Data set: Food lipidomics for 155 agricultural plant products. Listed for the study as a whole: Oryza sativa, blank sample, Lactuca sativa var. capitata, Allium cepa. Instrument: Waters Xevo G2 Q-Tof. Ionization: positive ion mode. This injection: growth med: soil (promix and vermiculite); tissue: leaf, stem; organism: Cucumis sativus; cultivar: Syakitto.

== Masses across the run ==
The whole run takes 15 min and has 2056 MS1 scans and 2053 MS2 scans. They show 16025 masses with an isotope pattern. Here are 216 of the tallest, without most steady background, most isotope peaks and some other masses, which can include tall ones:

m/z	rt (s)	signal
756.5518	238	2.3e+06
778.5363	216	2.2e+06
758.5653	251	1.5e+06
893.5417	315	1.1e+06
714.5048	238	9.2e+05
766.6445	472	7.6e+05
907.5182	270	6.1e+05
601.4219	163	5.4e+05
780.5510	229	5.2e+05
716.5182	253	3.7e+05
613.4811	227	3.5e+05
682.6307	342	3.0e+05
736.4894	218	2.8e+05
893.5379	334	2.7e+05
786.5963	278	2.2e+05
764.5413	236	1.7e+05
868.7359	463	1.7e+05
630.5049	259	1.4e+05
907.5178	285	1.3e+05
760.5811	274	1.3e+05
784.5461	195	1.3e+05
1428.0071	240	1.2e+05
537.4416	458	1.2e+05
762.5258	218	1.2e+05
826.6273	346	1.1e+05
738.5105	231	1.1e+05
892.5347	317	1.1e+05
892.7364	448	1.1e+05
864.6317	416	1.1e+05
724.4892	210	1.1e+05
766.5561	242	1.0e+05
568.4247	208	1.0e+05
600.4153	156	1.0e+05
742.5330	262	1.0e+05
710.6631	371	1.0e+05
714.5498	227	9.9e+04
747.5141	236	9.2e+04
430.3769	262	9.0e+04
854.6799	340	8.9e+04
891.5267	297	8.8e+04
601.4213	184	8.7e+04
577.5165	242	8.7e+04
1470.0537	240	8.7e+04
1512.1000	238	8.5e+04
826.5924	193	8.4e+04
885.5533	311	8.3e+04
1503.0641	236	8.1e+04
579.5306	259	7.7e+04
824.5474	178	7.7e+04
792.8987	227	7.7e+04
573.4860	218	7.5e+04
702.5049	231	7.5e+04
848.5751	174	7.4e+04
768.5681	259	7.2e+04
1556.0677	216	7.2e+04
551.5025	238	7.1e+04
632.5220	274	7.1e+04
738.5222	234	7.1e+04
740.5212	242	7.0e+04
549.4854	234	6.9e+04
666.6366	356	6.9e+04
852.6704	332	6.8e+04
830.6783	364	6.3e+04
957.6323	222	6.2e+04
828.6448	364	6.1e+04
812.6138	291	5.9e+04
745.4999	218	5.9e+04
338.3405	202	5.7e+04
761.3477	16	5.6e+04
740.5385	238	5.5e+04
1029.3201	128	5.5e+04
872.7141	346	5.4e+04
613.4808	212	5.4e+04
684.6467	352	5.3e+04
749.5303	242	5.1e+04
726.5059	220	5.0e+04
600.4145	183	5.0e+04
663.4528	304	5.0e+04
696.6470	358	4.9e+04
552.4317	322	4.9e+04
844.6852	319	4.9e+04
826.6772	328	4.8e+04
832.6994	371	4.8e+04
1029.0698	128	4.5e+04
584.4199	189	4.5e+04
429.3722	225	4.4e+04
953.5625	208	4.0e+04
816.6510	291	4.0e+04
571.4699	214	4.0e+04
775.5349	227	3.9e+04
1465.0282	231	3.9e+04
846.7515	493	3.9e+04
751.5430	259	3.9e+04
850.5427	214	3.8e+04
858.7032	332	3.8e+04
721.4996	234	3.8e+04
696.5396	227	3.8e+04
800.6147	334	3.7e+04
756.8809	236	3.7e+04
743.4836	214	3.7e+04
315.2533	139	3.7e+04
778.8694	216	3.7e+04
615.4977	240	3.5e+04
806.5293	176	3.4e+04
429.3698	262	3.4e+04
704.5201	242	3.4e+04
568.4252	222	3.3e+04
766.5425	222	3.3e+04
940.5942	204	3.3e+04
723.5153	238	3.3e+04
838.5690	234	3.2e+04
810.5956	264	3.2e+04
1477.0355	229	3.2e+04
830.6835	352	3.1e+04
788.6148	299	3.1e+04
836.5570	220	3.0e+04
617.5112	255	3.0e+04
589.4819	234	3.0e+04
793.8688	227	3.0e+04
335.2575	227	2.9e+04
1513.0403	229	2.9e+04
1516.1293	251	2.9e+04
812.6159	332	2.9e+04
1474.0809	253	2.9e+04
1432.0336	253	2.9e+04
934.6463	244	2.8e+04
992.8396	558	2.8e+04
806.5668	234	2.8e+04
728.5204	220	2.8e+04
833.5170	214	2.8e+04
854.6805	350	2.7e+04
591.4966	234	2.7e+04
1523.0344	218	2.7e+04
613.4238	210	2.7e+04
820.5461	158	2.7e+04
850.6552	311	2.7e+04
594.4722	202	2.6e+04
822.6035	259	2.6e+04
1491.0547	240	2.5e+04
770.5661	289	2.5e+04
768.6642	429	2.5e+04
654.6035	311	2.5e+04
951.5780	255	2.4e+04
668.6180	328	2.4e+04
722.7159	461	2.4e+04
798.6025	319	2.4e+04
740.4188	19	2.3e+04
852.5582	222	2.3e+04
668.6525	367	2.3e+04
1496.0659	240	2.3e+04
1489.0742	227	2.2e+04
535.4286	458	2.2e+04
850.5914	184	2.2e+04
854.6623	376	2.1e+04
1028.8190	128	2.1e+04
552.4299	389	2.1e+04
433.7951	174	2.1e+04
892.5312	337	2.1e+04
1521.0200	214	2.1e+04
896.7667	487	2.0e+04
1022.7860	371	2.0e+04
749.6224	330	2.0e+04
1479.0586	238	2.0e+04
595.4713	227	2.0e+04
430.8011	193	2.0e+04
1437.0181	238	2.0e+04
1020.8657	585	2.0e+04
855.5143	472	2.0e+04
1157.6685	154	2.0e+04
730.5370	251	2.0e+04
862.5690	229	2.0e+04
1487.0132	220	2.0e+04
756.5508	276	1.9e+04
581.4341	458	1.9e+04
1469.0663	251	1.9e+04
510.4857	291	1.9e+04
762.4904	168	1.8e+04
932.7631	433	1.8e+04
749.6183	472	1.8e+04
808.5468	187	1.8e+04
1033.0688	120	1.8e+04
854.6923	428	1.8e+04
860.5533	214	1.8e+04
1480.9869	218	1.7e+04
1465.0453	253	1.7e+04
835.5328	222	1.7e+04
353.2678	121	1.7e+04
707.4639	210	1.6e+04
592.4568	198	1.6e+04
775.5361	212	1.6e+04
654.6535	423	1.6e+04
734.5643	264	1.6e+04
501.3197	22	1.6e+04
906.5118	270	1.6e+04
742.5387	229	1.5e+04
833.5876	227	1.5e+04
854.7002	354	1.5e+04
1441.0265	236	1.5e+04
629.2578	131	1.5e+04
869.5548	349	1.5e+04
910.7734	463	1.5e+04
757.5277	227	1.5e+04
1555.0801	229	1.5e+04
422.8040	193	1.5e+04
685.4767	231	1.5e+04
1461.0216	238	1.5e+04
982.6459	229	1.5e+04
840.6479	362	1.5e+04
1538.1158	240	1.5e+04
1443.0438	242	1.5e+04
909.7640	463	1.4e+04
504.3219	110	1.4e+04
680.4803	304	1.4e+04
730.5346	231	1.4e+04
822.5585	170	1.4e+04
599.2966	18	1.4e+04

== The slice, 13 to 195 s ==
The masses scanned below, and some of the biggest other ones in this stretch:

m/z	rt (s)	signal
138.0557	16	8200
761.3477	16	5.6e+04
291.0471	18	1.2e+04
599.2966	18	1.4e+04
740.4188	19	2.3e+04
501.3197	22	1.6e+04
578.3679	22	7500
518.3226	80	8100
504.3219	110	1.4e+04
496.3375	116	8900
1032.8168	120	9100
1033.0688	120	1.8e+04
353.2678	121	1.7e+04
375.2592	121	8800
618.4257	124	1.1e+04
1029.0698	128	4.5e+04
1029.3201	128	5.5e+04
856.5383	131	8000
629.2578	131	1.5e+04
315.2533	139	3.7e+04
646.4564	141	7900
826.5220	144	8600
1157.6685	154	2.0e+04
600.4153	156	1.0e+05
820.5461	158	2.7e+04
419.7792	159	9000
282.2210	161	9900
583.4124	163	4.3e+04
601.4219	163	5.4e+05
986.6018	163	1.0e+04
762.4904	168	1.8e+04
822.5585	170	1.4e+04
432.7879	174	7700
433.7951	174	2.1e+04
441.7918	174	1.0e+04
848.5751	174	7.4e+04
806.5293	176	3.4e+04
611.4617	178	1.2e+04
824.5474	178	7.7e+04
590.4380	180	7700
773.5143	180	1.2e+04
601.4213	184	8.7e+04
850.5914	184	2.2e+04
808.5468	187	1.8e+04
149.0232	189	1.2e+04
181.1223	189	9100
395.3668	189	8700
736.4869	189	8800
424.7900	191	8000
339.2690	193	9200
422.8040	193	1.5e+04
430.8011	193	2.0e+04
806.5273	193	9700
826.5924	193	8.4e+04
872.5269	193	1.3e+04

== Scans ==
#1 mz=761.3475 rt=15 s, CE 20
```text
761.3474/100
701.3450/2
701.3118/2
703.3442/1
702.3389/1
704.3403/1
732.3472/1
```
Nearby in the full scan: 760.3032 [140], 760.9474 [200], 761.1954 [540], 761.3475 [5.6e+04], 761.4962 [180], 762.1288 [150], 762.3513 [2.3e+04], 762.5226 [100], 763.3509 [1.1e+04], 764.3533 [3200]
The ion is C38H58KO13+. This ion alone may not settle the call.

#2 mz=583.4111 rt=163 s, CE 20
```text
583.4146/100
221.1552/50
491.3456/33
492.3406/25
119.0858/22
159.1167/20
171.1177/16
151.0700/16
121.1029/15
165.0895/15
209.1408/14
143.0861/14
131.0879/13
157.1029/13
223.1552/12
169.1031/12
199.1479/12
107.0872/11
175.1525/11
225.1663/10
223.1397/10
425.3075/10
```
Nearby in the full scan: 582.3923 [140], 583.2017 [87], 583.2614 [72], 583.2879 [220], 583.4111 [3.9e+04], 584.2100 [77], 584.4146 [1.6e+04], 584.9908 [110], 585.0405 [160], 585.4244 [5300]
Likely formula C40H56O4 ([M+H-H2O]+, ion C40H55O3+). Estimated probability 0.80. Class: Prenol lipids. This ion alone may not settle the call.
Fragment ions:
- 107.0872 = C8H11+
- 119.0858 = C9H11+
- 121.1029 = C9H13+
- 143.0861 = C11H11+
- 157.1029 = C12H13+
- 159.1167 = C12H15+
- 165.0895 = C10H13O2+
- 169.1031 = C13H13+
- 171.1177 = C13H15+
- 199.1479 = C15H19+
- 221.1552 = C14H21O2+
- 225.1663 = C17H21+
- 425.3075 = C28H41O3+
- 583.4146 = C40H55O3+ (precursor)

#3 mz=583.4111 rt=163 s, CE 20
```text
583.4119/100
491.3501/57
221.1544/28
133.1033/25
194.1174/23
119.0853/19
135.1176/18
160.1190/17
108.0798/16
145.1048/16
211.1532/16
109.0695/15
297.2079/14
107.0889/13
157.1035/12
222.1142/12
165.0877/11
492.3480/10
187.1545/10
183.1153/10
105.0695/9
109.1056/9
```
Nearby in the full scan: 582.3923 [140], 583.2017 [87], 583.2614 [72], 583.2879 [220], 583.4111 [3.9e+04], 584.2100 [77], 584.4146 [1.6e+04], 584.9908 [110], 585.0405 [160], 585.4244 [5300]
The ion is C40H55O3+. This ion alone may not settle the call.

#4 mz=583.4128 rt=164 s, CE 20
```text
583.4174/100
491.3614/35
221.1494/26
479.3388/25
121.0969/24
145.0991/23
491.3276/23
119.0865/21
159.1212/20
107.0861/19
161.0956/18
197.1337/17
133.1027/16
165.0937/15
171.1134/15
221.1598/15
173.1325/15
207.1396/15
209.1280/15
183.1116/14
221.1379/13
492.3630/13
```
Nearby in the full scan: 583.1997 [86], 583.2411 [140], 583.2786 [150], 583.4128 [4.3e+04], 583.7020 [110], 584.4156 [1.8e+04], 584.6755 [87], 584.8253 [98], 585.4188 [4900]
Ion formula probably C40H55O3+. Some main peaks are unassigned, so the spectrum may be mixed.

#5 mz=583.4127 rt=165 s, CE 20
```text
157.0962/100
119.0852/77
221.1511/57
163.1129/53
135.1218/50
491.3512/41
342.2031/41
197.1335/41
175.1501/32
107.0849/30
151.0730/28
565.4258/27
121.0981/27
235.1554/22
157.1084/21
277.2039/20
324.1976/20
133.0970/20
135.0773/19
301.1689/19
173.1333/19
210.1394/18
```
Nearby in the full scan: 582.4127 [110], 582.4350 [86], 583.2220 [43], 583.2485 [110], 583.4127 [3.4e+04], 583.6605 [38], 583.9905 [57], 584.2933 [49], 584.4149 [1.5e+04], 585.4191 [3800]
The ion is C40H55O3+. This ion alone may not settle the call.

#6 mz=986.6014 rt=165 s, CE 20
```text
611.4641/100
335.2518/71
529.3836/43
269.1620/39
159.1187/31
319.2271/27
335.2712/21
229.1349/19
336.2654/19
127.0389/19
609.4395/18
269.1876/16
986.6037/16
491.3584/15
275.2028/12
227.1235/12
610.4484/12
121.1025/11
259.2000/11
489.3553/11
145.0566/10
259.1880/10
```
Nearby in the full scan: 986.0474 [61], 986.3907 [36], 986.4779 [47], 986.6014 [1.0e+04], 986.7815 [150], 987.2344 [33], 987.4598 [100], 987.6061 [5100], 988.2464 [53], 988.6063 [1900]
By mass alone: 121.1025 C9H13+.

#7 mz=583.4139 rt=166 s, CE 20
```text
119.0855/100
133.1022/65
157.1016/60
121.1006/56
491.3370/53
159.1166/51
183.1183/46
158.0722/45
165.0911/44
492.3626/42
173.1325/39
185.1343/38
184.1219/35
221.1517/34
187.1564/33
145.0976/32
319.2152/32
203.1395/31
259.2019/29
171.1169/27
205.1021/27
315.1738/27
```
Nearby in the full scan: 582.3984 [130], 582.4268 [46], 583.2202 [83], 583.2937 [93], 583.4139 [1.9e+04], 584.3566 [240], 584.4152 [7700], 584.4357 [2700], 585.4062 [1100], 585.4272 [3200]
Ion formula probably C40H55O3+. Estimated probability 0.86. Class: Prenol lipids.
Fragment ions:
- 119.0855 = C9H11+
- 121.1006 = C9H13+
- 133.1022 = C10H13+
- 157.1016 = C12H13+
- 159.1166 = C12H15+
- 165.0911 = C10H13O2+
- 171.1169 = C13H15+
- 173.1325 = C13H17+
- 183.1183 = C14H15+
- 185.1343 = C14H17+
- 205.1021 = C16H13+
- 221.1517 = C14H21O2+
- 315.1738 = C23H23O+
Possible structures for C40H56O4 [M+H-H2O]+ (probability):
- 11% violaxanthin, CC(C=CC=C(C)C=CC12OC1(C)CC(O)CC2(C)C)=CC=CC=C(C)C=CC=C(C)C=CC12OC1(C)CC(O)CC2(C)C
- 10% 9'-cis-neoxanthin, CC(C=C=C1C(C)(C)CC(O)CC1(C)O)=CC=CC(C)=CC=CC=C(C)C=CC=C(C)C=CC12OC1(C)CC(O)CC2(C)C
- 79% something else

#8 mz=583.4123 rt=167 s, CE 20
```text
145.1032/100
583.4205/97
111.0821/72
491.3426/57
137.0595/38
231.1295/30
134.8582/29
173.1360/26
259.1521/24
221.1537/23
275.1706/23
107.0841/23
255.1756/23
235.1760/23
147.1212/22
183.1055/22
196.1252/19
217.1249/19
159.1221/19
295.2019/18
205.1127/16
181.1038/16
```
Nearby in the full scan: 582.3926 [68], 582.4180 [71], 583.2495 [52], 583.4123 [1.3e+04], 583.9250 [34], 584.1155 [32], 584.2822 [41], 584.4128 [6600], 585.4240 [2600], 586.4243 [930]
The ion is C40H55O3+. This ion alone may not settle the call. Some main peaks are unassigned, so the spectrum may be mixed.

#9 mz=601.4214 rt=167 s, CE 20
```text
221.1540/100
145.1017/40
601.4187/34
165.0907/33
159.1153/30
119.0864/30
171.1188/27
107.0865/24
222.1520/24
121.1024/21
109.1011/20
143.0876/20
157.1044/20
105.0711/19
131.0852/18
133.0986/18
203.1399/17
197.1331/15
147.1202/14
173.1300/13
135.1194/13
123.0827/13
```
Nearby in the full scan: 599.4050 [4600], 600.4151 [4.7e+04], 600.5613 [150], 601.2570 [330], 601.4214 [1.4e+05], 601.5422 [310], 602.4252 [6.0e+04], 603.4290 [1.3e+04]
Comes out with scan 2, and together they fit one molecule, C40H56O4, as [M+H-H2O]+ there and [M+H]+ here. That would make the ion C40H57O4+.
Fragment ions:
- 105.0711 = C8H9+
- 107.0865 = C8H11+
- 109.1011 = C8H13+
- 119.0864 = C9H11+
- 121.1024 = C9H13+
- 131.0852 = C10H11+
- 145.1017 = C11H13+
- 159.1153 = C12H15+
- 165.0907 = C10H13O2+
- 171.1188 = C13H15+
- 197.1331 = C15H17+
- 221.1540 = C14H21O2+
- 601.4187 = C40H57O4+ (precursor)

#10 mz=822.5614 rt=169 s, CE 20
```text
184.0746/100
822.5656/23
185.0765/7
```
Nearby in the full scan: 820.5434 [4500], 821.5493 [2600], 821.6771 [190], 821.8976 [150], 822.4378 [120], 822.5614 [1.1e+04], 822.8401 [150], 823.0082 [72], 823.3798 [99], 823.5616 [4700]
Likely the lipid PC 38:6;O (C46H80NO9P, [M+H]+). Estimated probability 0.88.

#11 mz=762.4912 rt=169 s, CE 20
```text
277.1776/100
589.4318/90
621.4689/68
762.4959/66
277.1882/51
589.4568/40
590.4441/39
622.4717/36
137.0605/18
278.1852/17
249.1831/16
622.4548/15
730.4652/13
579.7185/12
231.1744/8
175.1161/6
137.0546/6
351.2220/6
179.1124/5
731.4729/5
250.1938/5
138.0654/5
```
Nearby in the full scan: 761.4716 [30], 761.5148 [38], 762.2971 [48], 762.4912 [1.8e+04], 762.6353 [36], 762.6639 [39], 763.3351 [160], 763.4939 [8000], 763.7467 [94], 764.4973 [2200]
Losses from the precursor: CH4O to 730.4652, C2H8NO4P to 621.4689.

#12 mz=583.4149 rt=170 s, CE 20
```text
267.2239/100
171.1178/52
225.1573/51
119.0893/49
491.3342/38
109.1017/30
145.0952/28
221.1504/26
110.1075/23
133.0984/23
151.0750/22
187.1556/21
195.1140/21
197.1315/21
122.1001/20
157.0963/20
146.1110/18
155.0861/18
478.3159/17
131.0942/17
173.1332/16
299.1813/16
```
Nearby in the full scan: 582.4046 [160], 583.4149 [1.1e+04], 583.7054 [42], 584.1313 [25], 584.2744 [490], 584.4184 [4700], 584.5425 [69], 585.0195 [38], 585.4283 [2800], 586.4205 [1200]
Ion formula probably C40H55O3+. This scan alone may not settle the call. Some main peaks are unassigned, so the spectrum may be mixed.

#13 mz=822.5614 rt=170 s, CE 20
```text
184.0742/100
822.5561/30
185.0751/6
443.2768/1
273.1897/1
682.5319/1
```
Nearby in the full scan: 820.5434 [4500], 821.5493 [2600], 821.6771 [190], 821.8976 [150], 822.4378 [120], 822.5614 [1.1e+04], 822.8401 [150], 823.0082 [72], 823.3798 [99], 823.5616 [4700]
Likely the lipid PC 38:6;O (C46H80NO9P, [M+H]+). This scan alone may not settle the call. Estimated probability 0.82.

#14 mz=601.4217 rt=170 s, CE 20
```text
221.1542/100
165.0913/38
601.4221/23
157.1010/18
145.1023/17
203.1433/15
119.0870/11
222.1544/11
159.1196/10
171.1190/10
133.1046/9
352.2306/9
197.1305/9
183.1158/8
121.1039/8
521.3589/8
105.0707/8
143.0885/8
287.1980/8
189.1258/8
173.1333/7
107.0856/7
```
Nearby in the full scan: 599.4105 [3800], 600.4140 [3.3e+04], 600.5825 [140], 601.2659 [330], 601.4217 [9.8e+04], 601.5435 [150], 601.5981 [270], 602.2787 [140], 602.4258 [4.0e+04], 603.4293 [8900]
Elutes with scan 2, and the two masses fit one molecule, C40H56O4, as [M+H-H2O]+ there and [M+H]+ here. That would make the ion C40H57O4+.
Fragment ions:
- 105.0707 = C8H9+
- 107.0856 = C8H11+
- 119.0870 = C9H11+
- 145.1023 = C11H13+
- 157.1010 = C12H13+
- 165.0913 = C10H13O2+
- 173.1333 = C13H17+
- 183.1158 = C14H15+
- 189.1258 = C13H17O+
- 197.1305 = C15H17+
- 203.1433 = C14H19O+
- 221.1542 = C14H21O2+
- 287.1980 = C19H27O2+
- 521.3589 = C34H49O4+
- 601.4221 = C40H57O4+ (precursor)

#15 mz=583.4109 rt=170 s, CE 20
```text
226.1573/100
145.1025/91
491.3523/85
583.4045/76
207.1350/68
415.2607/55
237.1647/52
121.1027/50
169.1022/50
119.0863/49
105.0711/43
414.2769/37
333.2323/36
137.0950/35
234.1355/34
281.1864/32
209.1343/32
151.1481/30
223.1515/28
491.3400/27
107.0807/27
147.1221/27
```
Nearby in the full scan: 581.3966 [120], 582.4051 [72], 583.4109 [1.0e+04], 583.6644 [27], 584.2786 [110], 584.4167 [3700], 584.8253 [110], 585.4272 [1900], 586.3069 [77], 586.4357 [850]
By mass alone: 121.1027 C9H13+. Ranked ion formulas (unconfirmed): C35H55N2O5+, score 0.14.

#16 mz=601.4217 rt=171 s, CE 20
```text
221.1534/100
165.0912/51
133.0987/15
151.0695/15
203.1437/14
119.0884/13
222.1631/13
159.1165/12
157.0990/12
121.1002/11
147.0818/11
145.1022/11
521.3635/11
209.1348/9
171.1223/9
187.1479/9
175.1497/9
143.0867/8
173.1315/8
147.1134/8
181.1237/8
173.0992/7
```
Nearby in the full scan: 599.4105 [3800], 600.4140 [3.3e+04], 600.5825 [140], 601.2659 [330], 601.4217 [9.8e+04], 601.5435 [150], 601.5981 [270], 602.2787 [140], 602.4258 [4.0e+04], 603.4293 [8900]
Elutes with scan 2, and together they fit one molecule, C40H56O4, as [M+H-H2O]+ there and [M+H]+ here. The ion is then C40H57O4+.
Fragment ions:
- 121.1002 = C9H13+
- 143.0867 = C11H11+
- 145.1022 = C11H13+
- 147.0818 = C10H11O+
- 159.1165 = C12H15+
- 165.0912 = C10H13O2+
- 173.1315 = C13H17+
- 175.1497 = C13H19+
- 181.1237 = C11H17O2+
- 187.1479 = C14H19+
- 203.1437 = C14H19O+
- 209.1348 = C16H17+
- 221.1534 = C14H21O2+
- 521.3635 = C34H49O4+

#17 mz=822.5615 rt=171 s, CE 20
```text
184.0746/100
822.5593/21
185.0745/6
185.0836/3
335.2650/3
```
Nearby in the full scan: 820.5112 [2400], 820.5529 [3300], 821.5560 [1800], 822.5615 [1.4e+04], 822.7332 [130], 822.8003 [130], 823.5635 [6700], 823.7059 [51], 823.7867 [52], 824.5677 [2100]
Likely the lipid PC 38:6;O (C46H80NO9P, [M+H]+). Estimated probability 0.89.

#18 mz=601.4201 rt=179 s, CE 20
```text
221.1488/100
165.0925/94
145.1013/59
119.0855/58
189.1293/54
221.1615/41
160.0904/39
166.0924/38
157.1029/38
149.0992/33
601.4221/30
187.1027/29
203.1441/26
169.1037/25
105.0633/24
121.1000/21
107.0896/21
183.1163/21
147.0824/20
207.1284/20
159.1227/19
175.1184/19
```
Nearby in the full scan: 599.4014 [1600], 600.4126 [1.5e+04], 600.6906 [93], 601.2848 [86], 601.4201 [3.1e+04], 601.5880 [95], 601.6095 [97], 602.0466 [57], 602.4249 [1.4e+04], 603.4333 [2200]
This mass peaks at the same time as that of scan 2, and together they fit one molecule, C40H56O4, as [M+H-H2O]+ there and [M+H]+ here. So this ion is probably C40H57O4+.

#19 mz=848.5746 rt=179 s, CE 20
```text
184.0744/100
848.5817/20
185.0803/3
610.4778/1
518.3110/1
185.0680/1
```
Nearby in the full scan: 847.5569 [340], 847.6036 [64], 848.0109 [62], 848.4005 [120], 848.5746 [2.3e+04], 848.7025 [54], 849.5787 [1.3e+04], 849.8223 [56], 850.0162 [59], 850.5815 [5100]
Likely the lipid PC 40:7;O (C48H82NO9P, [M+H]+). This scan alone may not settle the call. Estimated probability 0.83.

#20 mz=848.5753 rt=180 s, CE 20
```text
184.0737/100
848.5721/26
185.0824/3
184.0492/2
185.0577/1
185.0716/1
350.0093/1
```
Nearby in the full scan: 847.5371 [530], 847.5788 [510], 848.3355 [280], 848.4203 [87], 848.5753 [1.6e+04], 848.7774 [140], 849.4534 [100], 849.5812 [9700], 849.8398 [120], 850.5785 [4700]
Likely the lipid PC 40:7;O (C48H82NO9P, [M+H]+). Estimated probability 0.90.

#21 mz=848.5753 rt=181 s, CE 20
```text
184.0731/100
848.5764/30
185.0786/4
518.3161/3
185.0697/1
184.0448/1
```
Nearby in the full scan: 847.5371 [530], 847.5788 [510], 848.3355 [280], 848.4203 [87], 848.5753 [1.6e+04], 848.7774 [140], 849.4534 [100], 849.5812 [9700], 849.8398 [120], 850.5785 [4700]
Likely the lipid PC 40:7;O (C48H82NO9P, [M+H]+). Estimated probability 0.90.
Fragment ions:
- 184.0731 = C5H15NO4P+
- 848.5764 = C48H83NO9P+ (precursor)

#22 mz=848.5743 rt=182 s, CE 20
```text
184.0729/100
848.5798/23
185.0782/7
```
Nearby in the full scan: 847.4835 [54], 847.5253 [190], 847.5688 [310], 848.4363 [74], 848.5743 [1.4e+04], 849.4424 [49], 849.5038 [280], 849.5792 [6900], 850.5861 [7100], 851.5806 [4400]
Likely the lipid PC 40:7;O (C48H82NO9P, [M+H]+). Estimated probability 0.90.
Fragment ions:
- 184.0729 = C5H15NO4P+
- 848.5798 = C48H83NO9P+ (precursor)

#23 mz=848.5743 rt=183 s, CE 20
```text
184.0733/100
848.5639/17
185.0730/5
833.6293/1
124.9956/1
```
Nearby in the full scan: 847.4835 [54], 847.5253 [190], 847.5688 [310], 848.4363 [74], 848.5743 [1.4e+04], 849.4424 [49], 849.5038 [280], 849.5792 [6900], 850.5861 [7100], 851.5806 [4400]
Likely the lipid PC 40:7;O (C48H82NO9P, [M+H]+). This scan alone may not settle the call. Estimated probability 0.84.
Fragment ions:
- 184.0733 = C5H15NO4P+

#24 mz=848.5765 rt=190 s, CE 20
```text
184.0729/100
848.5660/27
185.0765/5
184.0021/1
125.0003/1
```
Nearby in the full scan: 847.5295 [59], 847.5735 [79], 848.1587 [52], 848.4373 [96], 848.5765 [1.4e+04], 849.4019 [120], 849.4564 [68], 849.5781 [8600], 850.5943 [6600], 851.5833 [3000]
Likely the lipid PC 40:7;O (C48H82NO9P, [M+H]+). This scan alone may not settle the call. Estimated probability 0.84.
Fragment ions:
- 184.0729 = C5H15NO4P+

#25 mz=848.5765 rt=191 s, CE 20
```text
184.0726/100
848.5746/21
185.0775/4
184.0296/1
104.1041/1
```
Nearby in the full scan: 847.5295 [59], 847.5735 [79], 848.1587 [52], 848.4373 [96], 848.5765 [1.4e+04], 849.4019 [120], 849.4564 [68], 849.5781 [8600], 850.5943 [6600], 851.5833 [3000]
Ion formula probably C46H84NNaO9P+. Estimated probability 0.82. Class: Glycerophospholipids. This ion alone may not settle the call.

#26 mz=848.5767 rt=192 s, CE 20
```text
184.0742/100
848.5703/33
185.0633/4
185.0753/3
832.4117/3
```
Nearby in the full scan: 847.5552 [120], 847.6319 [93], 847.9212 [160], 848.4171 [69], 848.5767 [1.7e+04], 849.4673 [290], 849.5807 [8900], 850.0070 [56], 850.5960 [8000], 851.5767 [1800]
Likely the lipid PC 40:7;O (C48H82NO9P, [M+H]+). This scan alone may not settle the call. Estimated probability 0.84.

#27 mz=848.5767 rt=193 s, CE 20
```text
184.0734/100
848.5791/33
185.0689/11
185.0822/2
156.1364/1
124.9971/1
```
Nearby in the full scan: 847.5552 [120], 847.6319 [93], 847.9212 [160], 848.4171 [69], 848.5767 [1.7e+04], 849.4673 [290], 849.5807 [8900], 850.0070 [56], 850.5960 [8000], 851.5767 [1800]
Likely the lipid PC 40:7;O (C48H82NO9P, [M+H]+). This scan alone may not settle the call. Estimated probability 0.82.
Fragment ions:
- 184.0734 = C5H15NO4P+
- 848.5791 = C48H83NO9P+ (precursor)

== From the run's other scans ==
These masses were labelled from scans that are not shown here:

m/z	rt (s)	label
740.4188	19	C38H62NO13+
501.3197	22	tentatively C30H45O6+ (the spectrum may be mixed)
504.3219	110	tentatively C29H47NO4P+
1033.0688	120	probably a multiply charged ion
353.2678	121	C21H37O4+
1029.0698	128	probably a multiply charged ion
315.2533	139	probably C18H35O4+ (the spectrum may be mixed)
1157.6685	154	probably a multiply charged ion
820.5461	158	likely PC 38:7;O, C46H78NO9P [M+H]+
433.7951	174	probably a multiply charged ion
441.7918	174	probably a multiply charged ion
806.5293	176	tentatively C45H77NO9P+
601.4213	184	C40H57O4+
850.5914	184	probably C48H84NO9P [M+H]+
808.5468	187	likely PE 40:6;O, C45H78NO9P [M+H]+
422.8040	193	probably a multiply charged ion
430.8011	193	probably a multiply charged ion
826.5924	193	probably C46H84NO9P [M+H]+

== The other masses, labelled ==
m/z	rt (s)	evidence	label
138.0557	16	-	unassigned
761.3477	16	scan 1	probably C38H58KO13+
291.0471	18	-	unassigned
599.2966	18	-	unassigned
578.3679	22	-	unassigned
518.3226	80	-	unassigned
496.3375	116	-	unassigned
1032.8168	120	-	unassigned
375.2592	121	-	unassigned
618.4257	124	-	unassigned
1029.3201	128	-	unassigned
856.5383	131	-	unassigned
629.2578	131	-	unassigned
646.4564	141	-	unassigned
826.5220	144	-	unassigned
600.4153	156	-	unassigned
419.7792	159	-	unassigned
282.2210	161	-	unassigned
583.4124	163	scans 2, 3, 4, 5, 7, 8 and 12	probably C40H56O4 [M+H-H2O]+
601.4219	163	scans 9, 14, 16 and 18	tentatively C40H57O4+
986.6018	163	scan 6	unassigned
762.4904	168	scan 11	unassigned
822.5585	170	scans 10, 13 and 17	likely PC 38:6;O, C46H80NO9P [M+H]+
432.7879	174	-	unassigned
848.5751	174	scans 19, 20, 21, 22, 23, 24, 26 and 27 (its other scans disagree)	likely PC 40:7;O, C48H82NO9P [M+H]+
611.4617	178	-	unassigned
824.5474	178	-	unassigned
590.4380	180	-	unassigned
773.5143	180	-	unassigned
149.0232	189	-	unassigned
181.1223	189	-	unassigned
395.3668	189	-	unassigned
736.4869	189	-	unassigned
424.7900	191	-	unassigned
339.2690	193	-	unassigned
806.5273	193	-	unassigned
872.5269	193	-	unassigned